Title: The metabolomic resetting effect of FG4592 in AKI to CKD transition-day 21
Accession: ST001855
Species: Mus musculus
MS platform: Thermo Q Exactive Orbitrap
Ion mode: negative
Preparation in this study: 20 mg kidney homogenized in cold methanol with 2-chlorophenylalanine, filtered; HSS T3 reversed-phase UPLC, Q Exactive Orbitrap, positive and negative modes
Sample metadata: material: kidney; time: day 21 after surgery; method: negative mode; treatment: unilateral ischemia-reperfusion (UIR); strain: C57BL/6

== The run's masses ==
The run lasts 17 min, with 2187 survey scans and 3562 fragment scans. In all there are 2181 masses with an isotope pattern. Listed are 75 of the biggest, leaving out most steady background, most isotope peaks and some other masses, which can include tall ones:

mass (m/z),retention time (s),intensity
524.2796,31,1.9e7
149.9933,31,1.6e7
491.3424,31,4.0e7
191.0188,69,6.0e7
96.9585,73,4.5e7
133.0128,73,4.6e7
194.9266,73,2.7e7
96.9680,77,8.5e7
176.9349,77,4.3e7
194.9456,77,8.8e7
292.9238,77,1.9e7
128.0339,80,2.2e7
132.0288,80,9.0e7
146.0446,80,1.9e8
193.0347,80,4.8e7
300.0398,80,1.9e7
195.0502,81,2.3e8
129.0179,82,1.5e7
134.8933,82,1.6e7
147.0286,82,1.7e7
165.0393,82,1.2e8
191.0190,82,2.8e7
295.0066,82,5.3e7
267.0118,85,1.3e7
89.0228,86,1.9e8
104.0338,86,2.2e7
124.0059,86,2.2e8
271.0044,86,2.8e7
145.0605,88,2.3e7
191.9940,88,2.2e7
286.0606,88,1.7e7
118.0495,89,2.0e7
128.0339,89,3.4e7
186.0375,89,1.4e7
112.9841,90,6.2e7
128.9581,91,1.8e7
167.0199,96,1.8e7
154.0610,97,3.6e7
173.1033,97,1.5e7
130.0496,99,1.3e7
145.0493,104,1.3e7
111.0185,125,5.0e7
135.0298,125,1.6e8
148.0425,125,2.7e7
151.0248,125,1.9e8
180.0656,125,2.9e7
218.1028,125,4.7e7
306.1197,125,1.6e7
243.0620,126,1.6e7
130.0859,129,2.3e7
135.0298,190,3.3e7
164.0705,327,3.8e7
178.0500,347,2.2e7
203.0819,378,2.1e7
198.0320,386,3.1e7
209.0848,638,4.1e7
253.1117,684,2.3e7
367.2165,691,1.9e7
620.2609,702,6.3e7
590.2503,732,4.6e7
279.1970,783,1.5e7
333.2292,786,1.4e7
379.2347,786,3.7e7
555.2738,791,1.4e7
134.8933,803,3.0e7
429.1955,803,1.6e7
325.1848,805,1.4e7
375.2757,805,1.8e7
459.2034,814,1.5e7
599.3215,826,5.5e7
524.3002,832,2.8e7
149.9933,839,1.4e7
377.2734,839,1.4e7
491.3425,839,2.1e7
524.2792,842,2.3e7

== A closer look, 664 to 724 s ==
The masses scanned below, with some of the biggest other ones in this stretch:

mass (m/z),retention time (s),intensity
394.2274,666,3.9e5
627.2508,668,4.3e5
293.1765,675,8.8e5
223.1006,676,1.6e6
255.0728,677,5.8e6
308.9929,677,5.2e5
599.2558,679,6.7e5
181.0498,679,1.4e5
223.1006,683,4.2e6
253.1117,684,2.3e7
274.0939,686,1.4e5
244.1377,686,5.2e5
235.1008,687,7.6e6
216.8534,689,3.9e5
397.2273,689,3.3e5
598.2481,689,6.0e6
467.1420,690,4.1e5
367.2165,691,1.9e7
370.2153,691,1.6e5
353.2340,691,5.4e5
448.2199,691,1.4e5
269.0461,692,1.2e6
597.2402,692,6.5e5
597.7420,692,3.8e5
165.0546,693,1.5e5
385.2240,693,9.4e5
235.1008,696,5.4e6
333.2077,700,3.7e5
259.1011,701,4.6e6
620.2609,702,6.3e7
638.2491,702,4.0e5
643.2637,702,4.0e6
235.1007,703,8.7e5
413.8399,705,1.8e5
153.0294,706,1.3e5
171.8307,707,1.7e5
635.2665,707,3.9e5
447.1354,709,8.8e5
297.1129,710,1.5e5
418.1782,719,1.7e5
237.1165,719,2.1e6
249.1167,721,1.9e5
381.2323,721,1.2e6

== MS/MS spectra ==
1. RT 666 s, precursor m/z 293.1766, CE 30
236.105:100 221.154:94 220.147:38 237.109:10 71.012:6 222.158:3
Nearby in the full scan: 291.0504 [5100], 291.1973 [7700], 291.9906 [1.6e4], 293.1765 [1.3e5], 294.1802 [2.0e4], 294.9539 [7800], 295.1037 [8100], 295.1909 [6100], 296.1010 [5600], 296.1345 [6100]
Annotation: C17H25O4-; most likely C17H26O4 as [M-H]-. No structure assigned.
Ranked candidates for C17H26O4 [M-H]-:
  CC(C)(C)C1=CC(O)(CCC(=O)O)C=C(C(C)(C)C)C1=O, p=37%
  CCOC(=O)C1=CC(O)(C(C)(C)C)C(=O)C(C(C)(C)C)=C1, p=4%
  (3,5-ditert-butyl-4-hydroxyphenyl) 3-hydroxypropanoate, CC(C)(C)c1cc(OC(=O)CCO)cc(C(C)(C)C)c1O, p=4%
  other, p=55%

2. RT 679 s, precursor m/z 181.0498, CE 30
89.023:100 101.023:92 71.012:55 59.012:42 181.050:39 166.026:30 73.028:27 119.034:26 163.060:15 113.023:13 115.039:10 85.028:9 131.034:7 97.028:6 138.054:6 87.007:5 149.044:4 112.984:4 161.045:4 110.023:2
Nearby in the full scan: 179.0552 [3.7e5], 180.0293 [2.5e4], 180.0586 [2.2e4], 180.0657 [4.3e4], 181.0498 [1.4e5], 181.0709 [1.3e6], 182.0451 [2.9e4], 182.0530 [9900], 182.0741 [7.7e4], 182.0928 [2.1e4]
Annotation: The ion is C9H9O4-.

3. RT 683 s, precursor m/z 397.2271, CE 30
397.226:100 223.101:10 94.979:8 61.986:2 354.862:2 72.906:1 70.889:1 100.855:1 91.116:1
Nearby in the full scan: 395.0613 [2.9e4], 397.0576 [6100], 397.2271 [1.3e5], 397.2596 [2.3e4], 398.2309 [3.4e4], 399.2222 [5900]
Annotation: Tentative formulas, best first: C19H33N4O3S- 0.09.

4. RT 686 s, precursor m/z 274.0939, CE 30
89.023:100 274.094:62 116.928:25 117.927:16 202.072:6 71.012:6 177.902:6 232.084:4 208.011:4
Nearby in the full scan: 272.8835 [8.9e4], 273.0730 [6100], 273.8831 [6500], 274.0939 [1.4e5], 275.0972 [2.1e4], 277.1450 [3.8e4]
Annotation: By mass alone: 89.023 C3H5O3-, 71.012 C3H3O2-. Commonly read as 89.023 (lactate), though other structures fit. Tentative formulas, best first: C11H16NO7- 0.09.

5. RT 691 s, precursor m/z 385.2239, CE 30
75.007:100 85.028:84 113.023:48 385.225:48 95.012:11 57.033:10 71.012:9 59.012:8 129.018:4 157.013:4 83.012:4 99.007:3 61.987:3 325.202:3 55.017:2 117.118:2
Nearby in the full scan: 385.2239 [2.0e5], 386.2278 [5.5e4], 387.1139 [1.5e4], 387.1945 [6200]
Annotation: C20H33O7-; most likely C20H34O7 as [M-H]-. No structure assigned.

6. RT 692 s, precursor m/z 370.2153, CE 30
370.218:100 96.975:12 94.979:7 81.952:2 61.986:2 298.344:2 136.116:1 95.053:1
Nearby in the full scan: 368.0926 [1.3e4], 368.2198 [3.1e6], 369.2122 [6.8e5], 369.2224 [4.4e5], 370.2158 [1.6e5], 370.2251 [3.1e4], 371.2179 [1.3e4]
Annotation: Tentative formulas, best first: C18H32N3O3S- 0.16.

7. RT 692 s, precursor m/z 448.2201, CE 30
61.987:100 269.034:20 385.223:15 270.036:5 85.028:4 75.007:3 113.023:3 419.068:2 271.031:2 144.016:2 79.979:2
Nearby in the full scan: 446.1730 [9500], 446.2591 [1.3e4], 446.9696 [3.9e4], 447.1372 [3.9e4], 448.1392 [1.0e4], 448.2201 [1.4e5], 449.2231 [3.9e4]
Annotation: Tentative formulas, best first: C20H34NO10- 0.13.

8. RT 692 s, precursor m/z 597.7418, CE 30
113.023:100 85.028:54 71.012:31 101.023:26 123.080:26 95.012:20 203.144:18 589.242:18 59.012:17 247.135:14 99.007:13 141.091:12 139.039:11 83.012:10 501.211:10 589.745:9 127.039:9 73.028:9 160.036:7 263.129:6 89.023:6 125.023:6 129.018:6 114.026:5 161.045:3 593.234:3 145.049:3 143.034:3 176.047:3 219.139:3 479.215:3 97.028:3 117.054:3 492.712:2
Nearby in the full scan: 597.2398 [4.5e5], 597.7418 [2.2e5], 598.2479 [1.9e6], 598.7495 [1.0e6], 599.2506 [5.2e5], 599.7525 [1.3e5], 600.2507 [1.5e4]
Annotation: By mass alone: 89.023 C3H5O3-, 73.028 C3H5O2-, 71.012 C3H3O2-, 59.012 C2H3O2-. The spectrum may be mixed.

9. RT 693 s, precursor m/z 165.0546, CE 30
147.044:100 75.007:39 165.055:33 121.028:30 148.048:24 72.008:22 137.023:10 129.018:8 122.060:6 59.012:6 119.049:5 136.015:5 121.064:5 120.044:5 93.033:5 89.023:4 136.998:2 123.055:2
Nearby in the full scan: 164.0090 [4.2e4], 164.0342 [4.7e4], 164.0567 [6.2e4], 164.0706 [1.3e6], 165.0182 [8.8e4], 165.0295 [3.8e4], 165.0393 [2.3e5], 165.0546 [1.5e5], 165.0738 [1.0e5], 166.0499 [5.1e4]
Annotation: The ion is C9H9O3-.

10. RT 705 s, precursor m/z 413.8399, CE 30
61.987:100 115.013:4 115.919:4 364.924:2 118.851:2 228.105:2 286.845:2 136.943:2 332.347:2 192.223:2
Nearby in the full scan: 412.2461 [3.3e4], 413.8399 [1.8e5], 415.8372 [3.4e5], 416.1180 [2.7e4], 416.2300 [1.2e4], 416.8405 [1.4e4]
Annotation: Likely inorganic or metal-containing ion.

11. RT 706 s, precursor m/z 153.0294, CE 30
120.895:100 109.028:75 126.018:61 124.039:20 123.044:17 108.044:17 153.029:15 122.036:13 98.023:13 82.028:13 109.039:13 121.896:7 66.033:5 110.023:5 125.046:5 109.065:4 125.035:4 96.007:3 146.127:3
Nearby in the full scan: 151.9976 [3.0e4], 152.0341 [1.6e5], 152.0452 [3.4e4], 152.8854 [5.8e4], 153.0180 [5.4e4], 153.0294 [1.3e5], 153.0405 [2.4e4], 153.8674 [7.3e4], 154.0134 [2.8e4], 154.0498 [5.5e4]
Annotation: Mass differences fit HCN to 126.018. The spectrum may be mixed.

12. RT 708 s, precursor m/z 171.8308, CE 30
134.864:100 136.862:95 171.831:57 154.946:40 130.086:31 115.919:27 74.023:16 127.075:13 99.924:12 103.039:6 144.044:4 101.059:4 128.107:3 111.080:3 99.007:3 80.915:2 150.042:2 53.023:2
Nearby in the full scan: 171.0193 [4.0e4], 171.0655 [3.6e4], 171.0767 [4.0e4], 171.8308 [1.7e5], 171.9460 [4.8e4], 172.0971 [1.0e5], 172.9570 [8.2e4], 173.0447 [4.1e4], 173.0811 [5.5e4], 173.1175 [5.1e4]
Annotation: No annotation. The spectrum may be mixed.

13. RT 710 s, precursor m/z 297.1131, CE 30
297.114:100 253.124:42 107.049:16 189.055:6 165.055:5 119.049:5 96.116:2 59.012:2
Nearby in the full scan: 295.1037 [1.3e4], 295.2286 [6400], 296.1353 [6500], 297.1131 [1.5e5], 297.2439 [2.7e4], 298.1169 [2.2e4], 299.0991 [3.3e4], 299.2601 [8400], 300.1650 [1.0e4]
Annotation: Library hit: Enterolactone; C18H18O4; [M-H]-; O=C1OCC(Cc2cccc(O)c2)C1Cc1cccc(O)c1. A positional isomer or stereoisomer could give the same spectrum. (Furanoid lignans)

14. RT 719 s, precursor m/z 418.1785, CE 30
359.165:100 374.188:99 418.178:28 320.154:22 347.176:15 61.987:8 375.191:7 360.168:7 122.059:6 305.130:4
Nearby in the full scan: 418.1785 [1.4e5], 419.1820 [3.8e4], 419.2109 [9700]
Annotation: Mass differences fit CO2 to 374.188. Tentative formulas, best first: C22H29NO5P- 0.39; C21H28N3O4S- 0.10.

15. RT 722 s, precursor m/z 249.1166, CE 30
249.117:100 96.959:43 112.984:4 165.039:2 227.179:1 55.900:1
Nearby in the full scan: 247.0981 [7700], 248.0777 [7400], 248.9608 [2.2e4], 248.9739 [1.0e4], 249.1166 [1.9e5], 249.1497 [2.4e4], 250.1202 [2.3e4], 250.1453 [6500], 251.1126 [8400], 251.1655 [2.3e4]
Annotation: Tentative formulas, best first: C11H21O4S- 0.19.

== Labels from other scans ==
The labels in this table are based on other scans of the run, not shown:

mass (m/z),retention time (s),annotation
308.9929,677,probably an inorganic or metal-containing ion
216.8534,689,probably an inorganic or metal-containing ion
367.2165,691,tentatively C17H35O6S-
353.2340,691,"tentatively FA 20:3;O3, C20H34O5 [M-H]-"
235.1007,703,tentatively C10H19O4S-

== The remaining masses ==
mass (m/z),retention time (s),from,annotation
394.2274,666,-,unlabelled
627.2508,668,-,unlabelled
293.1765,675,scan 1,probably C17H26O4 [M-H]-
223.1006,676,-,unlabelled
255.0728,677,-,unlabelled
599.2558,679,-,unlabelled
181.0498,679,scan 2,C9H9O4-
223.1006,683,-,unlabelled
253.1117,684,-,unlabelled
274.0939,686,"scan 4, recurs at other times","unlabelled (perhaps background, or a peak's tail)"
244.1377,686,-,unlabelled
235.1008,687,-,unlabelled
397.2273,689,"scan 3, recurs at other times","unlabelled (perhaps background, or a peak's tail)"
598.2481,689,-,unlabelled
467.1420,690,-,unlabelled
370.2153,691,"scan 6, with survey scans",probably an isotope peak of 367.2165
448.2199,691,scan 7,unlabelled
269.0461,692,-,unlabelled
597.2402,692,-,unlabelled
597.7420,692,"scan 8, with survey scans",probably an isotope peak of 597.2402
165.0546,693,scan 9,C9H9O3-
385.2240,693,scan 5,probably C20H34O7 [M-H]-
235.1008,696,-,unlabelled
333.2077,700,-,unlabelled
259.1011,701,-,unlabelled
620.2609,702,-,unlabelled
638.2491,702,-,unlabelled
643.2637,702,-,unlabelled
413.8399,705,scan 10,probably an inorganic or metal-containing ion
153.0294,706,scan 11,unlabelled
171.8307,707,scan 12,unlabelled
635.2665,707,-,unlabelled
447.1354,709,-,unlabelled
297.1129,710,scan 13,"putatively Enterolactone, C18H18O4 [M-H]-"
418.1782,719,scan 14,unlabelled
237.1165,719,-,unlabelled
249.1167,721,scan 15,unlabelled
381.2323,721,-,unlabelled